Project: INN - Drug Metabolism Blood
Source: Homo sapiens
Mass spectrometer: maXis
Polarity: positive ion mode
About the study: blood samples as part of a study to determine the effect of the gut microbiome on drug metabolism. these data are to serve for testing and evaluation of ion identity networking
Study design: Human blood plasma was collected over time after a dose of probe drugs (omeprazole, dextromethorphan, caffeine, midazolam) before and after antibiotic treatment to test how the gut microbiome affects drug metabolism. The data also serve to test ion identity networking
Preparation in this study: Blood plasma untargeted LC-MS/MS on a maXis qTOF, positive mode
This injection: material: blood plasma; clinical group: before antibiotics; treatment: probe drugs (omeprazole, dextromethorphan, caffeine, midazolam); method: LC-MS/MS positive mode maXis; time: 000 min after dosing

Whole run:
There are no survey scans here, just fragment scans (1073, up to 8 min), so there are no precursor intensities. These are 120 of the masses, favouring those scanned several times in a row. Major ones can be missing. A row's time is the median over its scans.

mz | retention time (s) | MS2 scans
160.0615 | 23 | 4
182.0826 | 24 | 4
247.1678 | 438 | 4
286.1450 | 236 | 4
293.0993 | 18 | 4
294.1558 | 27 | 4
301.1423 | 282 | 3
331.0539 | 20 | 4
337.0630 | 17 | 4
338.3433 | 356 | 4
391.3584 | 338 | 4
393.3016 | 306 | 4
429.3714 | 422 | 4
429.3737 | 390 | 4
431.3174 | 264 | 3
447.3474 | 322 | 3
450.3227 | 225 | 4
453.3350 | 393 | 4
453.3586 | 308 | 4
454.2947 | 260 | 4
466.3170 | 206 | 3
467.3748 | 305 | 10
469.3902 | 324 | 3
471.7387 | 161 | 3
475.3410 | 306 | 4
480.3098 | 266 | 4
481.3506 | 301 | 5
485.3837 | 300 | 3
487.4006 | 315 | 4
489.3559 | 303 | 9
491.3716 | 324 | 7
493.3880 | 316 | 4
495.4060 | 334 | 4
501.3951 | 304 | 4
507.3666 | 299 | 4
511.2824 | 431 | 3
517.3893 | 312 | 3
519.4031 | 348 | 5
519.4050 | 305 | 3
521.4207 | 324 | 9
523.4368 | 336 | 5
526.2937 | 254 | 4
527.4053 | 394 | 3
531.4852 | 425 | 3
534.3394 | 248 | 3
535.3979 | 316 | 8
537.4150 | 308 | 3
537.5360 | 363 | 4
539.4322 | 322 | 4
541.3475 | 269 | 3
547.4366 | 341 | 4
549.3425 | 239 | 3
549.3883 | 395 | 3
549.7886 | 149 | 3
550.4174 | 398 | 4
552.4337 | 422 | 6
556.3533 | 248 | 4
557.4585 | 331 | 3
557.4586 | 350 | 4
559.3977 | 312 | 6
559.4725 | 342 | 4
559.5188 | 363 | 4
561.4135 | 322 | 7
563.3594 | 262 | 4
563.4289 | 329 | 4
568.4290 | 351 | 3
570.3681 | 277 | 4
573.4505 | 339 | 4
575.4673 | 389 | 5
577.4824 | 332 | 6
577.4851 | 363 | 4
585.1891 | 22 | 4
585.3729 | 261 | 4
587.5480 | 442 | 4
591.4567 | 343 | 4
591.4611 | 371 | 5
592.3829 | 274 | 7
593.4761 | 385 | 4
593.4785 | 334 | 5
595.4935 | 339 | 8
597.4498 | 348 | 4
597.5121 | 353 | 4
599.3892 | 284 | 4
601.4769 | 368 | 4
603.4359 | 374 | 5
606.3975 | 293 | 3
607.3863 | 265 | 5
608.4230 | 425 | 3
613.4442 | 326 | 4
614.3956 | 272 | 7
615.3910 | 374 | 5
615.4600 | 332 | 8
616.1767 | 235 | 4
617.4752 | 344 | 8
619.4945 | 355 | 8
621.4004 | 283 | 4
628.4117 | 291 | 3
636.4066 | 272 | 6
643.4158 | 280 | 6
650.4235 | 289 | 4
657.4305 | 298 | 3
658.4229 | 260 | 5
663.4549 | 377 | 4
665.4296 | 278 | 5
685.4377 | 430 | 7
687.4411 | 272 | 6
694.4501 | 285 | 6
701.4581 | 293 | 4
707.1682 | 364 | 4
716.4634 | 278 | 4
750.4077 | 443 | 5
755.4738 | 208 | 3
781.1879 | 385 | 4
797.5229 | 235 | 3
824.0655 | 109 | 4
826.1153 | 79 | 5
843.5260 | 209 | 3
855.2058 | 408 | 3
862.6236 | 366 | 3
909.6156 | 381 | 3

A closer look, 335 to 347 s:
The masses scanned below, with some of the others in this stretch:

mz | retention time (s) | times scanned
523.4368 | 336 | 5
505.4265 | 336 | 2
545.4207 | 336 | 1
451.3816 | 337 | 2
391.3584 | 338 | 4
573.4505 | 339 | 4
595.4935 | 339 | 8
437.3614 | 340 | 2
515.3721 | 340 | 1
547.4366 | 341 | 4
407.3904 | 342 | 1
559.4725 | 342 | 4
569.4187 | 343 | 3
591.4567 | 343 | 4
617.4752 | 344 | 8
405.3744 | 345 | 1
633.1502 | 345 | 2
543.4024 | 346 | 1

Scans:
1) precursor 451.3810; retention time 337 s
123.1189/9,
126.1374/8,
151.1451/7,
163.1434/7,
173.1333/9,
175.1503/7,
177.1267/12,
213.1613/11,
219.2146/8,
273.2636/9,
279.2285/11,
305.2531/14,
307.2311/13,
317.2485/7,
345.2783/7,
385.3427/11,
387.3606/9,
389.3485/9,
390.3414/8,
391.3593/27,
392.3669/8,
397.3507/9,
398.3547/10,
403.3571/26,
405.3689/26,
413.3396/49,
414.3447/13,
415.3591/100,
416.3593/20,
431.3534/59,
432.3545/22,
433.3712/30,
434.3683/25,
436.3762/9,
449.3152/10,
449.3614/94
Ion formula probably C28H51O4+.

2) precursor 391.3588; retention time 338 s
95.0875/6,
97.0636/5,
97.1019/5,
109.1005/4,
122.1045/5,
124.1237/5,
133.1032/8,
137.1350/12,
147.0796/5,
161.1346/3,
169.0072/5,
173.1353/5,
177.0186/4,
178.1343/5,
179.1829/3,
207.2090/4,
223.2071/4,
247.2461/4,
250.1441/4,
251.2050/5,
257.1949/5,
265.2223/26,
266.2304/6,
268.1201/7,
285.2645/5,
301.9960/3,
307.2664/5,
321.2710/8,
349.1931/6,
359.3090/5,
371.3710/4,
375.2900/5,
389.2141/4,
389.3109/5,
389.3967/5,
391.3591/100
Fragments with one fitting formula: 97.1019 C7H13+, 95.0875 C7H11+. Formula: undetermined. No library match.

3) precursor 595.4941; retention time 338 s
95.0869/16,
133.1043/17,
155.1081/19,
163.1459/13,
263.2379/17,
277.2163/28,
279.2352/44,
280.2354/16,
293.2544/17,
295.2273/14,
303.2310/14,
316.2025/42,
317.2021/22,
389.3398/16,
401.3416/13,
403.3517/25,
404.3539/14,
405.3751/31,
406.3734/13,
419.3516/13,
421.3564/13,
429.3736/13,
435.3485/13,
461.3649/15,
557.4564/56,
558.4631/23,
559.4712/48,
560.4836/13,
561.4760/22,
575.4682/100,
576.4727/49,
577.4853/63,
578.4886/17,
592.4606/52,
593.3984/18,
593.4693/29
Ion formula probably C36H67O6+.
Assigned peaks:
- 95.0869 = C7H11+
- 155.1081 = C9H15O2+
- 263.2379 = C18H31O+
- 277.2163 = C18H29O2+
- 279.2352 = C18H31O2+
- 295.2273 = C18H31O3+
- 303.2310 = C20H31O2+
- 389.3398 = C26H45O2+
- 405.3751 = C27H49O2+
- 419.3516 = C27H47O3+
- 421.3564 = C23H49O6+
- 435.3485 = C27H47O4+
- 559.4712 = C36H63O4+ (2 H2O lost)
- 577.4853 = C36H65O5+ (H2O lost)

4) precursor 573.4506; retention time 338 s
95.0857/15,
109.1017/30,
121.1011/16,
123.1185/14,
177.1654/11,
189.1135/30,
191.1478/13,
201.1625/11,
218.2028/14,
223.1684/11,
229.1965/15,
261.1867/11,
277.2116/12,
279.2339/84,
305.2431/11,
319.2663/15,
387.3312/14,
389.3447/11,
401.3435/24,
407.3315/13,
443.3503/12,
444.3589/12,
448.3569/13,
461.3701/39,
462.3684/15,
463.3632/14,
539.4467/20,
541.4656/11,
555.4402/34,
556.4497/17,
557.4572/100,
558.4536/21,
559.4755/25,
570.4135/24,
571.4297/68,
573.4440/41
Ion formula probably C36H61O5+. This scan alone may not settle the call.
Assigned peaks:
- 95.0857 = C7H11+
- 109.1017 = C8H13+
- 121.1011 = C9H13+
- 123.1185 = C9H15+
- 177.1654 = C13H21+
- 189.1135 = C9H17O4+
- 201.1625 = C15H21+
- 223.1684 = C14H23O2+
- 229.1965 = C17H25+
- 261.1867 = C17H25O2+
- 279.2339 = C18H31O2+
- 319.2663 = C21H35O2+
- 389.3447 = C26H45O2+
- 401.3435 = C27H45O2+
- 443.3503 = C29H47O3+
- 555.4402 = C36H59O4+ (H2O lost)

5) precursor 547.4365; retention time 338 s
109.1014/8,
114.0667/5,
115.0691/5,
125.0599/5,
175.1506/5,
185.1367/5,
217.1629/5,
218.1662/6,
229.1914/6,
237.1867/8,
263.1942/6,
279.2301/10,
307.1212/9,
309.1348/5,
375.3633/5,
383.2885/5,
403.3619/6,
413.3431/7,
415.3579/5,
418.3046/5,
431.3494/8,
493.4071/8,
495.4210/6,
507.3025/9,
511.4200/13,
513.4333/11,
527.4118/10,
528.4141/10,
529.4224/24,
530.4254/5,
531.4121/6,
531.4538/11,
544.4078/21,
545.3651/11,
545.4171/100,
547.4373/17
Ion formula probably C34H59O5+. This scan alone may not settle the call.

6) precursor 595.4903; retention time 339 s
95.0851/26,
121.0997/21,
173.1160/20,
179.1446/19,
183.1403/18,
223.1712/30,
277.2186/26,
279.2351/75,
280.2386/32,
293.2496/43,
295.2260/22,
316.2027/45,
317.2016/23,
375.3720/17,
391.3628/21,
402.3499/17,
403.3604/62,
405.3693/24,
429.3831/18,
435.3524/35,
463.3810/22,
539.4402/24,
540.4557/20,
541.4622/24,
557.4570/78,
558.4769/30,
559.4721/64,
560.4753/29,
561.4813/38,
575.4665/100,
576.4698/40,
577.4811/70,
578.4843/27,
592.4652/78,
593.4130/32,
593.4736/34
Ion formula probably C36H67O6+.
Assigned peaks:
- 95.0851 = C7H11+
- 121.0997 = C9H13+
- 173.1160 = C9H17O3+
- 179.1446 = C12H19O+
- 223.1712 = C14H23O2+
- 277.2186 = C18H29O2+
- 279.2351 = C18H31O2+
- 293.2496 = C19H33O2+
- 295.2260 = C18H31O3+
- 403.3604 = C27H47O2+
- 405.3693 = C27H49O2+
- 463.3810 = C29H51O4+
- 541.4622 = C36H61O3+ (3 H2O lost)
- 559.4721 = C36H63O4+ (2 H2O lost)
- 577.4811 = C36H65O5+ (H2O lost)

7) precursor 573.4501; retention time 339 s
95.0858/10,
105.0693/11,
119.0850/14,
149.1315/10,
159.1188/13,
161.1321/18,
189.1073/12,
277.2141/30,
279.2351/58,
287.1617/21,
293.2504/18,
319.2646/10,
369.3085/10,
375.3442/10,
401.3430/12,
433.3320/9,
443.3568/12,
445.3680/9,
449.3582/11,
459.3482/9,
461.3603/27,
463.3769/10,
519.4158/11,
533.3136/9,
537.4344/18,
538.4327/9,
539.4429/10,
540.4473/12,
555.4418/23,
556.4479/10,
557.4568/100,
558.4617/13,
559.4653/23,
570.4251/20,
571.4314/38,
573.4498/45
Ion formula probably C36H61O5+.
Assigned peaks:
- 95.0858 = C7H11+
- 105.0693 = C8H9+
- 119.0850 = C9H11+
- 149.1315 = C11H17+
- 159.1188 = C12H15+
- 161.1321 = C12H17+
- 277.2141 = C18H29O2+
- 279.2351 = C18H31O2+
- 287.1617 = C18H23O3+
- 293.2504 = C19H33O2+
- 319.2646 = C21H35O2+
- 375.3442 = C22H47O4+
- 401.3430 = C27H45O2+
- 433.3320 = C27H45O4+
- 443.3568 = C29H47O3+
- 445.3680 = C29H49O3+
- 449.3582 = C28H49O4+
- 459.3482 = C29H47O4+
- 461.3603 = C29H49O4+
- 463.3769 = C29H51O4+
- 519.4158 = C36H55O2+ (3 H2O lost)
- 537.4344 = C36H57O3+ (2 H2O lost)
- 555.4418 = C36H59O4+ (H2O lost)
- 573.4498 = C36H61O5+ (precursor)

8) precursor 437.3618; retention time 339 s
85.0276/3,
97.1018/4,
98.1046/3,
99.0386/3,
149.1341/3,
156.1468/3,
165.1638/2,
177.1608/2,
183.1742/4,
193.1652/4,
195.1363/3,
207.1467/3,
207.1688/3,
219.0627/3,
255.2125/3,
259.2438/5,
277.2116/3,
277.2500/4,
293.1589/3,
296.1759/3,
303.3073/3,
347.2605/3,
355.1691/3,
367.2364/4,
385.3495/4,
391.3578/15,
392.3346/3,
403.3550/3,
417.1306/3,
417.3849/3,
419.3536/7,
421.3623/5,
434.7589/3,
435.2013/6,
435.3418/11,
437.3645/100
Ion formula probably C27H49O4+.

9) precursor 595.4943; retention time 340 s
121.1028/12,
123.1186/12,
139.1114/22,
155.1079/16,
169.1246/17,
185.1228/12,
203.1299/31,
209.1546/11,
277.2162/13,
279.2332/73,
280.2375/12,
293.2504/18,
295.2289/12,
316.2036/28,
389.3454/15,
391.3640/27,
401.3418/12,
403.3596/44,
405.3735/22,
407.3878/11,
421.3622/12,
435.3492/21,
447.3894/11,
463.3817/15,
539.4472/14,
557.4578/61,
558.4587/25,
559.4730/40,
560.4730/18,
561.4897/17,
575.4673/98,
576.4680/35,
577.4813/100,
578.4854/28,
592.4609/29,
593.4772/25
Ion formula probably C36H67O6+. This scan alone may not settle the call.
Assigned peaks:
- 121.1028 = C9H13+
- 123.1186 = C9H15+
- 139.1114 = C9H15O+
- 155.1079 = C9H15O2+
- 203.1299 = C10H19O4+
- 209.1546 = C13H21O2+
- 277.2162 = C18H29O2+
- 279.2332 = C18H31O2+
- 293.2504 = C19H33O2+
- 295.2289 = C18H31O3+
- 389.3454 = C26H45O2+
- 403.3596 = C27H47O2+
- 405.3735 = C27H49O2+
- 407.3878 = C27H51O2+
- 435.3492 = C27H47O4+
- 463.3817 = C29H51O4+
- 559.4730 = C36H63O4+ (2 H2O lost)
- 577.4813 = C36H65O5+ (H2O lost)

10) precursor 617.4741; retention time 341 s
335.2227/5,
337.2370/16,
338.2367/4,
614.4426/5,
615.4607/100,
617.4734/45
Ion C36H66NaO6+, likely [M+Na]+ of C36H66O6; structure open.

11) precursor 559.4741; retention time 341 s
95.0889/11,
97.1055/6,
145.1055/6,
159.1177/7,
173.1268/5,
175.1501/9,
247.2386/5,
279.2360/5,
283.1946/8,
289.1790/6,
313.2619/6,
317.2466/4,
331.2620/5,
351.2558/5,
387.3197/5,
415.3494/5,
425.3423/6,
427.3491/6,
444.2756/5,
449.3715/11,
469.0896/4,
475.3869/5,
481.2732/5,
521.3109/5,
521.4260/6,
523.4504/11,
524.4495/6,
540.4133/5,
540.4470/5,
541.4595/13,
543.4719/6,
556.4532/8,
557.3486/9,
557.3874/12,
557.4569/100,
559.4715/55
Ion formula probably C36H63O4+.

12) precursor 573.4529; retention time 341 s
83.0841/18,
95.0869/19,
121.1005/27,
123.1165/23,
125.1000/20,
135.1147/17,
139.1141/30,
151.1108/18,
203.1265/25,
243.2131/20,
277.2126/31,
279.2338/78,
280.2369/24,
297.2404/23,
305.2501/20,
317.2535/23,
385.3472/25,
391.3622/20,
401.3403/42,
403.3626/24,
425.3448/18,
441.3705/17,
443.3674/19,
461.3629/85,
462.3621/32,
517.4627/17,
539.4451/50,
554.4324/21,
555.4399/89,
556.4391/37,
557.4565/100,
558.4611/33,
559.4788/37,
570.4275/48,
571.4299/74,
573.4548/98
Ion formula probably C36H61O5+. This scan alone may not settle the call.
Assigned peaks:
- 83.0841 = C6H11+
- 95.0869 = C7H11+
- 121.1005 = C9H13+
- 123.1165 = C9H15+
- 151.1108 = C10H15O+
- 203.1265 = C10H19O4+
- 243.2131 = C18H27+
- 279.2338 = C18H31O2+
- 297.2404 = C18H33O3+
- 305.2501 = C20H33O2+
- 385.3472 = C27H45O+
- 401.3403 = C27H45O2+
- 425.3448 = C29H45O2+
- 441.3705 = C30H49O2+
- 443.3674 = C33H47+
- 461.3629 = C29H49O4+
- 517.4627 = C34H61O3+ (C2O2 lost)
- 555.4399 = C36H59O4+ (H2O lost)
- 573.4548 = C36H61O5+ (precursor)

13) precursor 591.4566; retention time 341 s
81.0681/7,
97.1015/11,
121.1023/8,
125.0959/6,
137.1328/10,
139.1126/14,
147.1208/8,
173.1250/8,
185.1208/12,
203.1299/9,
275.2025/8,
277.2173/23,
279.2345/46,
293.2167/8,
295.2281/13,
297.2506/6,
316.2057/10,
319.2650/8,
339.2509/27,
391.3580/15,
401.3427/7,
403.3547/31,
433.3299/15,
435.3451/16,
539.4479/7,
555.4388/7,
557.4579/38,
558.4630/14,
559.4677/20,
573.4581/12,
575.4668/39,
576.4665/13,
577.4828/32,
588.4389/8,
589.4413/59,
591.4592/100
Ion formula probably C36H63O6+. Another ion of the same compound would help confirm this.
Assigned peaks:
- 81.0681 = C6H9+
- 97.1015 = C7H13+
- 121.1023 = C9H13+
- 125.0959 = C8H13O+
- 137.1328 = C10H17+
- 139.1126 = C9H15O+
- 203.1299 = C10H19O4+
- 275.2025 = C18H27O2+
- 277.2173 = C18H29O2+
- 279.2345 = C18H31O2+
- 295.2281 = C18H31O3+
- 319.2650 = C21H35O2+
- 339.2509 = C20H35O4+
- 391.3580 = C26H47O2+
- 401.3427 = C27H45O2+
- 403.3547 = C27H47O2+
- 433.3299 = C27H45O4+
- 435.3451 = C27H47O4+
- 555.4388 = C36H59O4+ (2 H2O lost)
- 573.4581 = C36H61O5+ (H2O lost)
- 591.4592 = C36H63O6+ (precursor)

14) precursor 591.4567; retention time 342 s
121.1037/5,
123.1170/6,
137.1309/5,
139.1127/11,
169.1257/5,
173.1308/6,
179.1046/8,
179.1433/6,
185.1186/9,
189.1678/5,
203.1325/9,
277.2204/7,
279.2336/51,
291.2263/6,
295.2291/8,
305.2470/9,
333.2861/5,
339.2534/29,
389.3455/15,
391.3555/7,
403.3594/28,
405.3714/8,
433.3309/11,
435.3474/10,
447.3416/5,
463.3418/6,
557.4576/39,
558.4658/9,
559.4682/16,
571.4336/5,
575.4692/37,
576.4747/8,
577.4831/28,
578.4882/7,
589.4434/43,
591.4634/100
Formula: undetermined. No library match.

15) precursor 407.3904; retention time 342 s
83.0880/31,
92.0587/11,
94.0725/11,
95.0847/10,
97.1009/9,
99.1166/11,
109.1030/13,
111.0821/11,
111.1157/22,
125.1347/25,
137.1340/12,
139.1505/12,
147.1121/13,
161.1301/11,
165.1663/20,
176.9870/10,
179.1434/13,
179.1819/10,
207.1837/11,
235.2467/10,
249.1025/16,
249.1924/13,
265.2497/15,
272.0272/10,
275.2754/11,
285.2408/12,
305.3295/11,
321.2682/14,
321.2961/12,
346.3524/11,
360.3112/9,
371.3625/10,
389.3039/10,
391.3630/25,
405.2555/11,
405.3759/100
Fragments with one fitting formula: 137.1340 C10H17+, 111.1157 C8H15+, 111.0821 C7H11O+, 109.1030 C8H13+, 99.1166 C7H15+, 97.1009 C7H13+. Formula: undetermined. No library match.

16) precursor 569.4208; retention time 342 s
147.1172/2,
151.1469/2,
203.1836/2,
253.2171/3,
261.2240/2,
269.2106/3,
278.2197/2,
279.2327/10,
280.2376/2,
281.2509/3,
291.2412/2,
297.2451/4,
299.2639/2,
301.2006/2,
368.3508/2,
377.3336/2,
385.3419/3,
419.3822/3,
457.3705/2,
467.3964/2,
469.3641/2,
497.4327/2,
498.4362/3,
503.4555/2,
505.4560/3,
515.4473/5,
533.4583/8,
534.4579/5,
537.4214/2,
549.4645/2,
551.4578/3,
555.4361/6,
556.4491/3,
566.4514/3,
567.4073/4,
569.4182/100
Ion formula probably C34H58NaO5+. Another ion of the same compound would help confirm this.

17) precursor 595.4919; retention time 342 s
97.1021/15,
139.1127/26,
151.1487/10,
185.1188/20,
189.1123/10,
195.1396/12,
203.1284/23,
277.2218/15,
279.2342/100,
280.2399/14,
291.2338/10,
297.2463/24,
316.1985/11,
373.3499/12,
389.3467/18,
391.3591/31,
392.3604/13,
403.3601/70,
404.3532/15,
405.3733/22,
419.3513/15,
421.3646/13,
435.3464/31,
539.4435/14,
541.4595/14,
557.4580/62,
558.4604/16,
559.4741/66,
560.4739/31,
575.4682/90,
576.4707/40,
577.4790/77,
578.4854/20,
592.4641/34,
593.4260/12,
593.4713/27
Appears at about the same time as scan 10, and together they fit one molecule, C36H66O6, as [M+Na]+ there and [M+H]+ here. That would make the ion C36H67O6+.
Assigned peaks:
- 97.1021 = C7H13+
- 139.1127 = C9H15O+
- 151.1487 = C11H19+
- 185.1188 = C10H17O3+
- 189.1123 = C9H17O4+
- 195.1396 = C12H19O2+
- 203.1284 = C10H19O4+
- 279.2342 = C18H31O2+
- 291.2338 = C19H31O2+
- 373.3499 = C26H45O+
- 391.3591 = C26H47O2+
- 403.3601 = C27H47O2+
- 405.3733 = C27H49O2+
- 419.3513 = C27H47O3+
- 421.3646 = C27H49O3+
- 435.3464 = C27H47O4+
- 541.4595 = C36H61O3+ (3 H2O lost)
- 559.4741 = C36H63O4+ (2 H2O lost)
- 577.4790 = C36H65O5+ (H2O lost)

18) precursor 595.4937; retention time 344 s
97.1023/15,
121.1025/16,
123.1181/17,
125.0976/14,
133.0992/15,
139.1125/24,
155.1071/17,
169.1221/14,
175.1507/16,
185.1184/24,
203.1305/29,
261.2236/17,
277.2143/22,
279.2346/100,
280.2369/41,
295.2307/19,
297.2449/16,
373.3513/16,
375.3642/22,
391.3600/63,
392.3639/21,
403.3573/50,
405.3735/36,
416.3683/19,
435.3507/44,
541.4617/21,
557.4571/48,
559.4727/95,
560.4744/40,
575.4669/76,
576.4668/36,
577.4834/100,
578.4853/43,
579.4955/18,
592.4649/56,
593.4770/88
Elutes with scan 10, and the two masses fit one molecule, C36H66O6, as [M+Na]+ there and [M+H]+ here. So this ion is probably C36H67O6+.
Assigned peaks:
- 97.1023 = C7H13+
- 121.1025 = C9H13+
- 123.1181 = C9H15+
- 125.0976 = C8H13O+
- 139.1125 = C9H15O+
- 155.1071 = C9H15O2+
- 169.1221 = C10H17O2+
- 185.1184 = C10H17O3+
- 261.2236 = C18H29O+
- 277.2143 = C18H29O2+
- 279.2346 = C18H31O2+
- 297.2449 = C18H33O3+
- 375.3642 = C26H47O+
- 391.3600 = C26H47O2+
- 403.3573 = C27H47O2+
- 405.3735 = C27H49O2+
- 435.3507 = C27H47O4+
- 541.4617 = C36H61O3+ (3 H2O lost)
- 559.4727 = C36H63O4+ (2 H2O lost)
- 577.4834 = C36H65O5+ (H2O lost)

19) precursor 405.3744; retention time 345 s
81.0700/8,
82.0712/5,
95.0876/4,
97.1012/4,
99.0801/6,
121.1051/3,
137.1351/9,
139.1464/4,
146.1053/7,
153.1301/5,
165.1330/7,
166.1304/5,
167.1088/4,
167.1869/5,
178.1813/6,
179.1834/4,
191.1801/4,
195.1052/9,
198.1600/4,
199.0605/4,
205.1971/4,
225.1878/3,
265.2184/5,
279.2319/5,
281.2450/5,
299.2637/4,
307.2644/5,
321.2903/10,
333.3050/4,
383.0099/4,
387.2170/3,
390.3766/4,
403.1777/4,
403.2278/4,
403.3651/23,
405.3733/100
Fragments with one fitting formula: 139.1464 C10H19+, 97.1012 C7H13+. Formula: undetermined. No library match.

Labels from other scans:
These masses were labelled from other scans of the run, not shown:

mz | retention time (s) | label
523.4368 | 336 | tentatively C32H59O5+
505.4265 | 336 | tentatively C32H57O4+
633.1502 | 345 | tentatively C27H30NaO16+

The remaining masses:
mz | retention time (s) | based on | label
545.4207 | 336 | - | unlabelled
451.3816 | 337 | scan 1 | tentatively C28H51O4+
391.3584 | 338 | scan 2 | unlabelled
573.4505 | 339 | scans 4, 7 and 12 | tentatively C36H61O5+
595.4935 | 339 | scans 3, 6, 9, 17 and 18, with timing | probably [M+H]+ of the molecule that gives 617.4752 (C36H66O6)
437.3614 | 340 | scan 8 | tentatively C27H49O4+
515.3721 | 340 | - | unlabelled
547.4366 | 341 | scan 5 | tentatively C34H59O5+
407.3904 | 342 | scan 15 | unlabelled
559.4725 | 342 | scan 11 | tentatively C36H63O4+
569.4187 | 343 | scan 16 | tentatively C34H58NaO5+
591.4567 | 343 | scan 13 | tentatively C36H63O6+
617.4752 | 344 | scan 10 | probably C36H66O6 [M+Na]+
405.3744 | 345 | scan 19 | unlabelled
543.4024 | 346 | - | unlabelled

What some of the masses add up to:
- At 344 s, 2 masses probably come from one molecule, C36H66O6: 617.4752 [M+Na]+ and 595.4935 [M+H]+.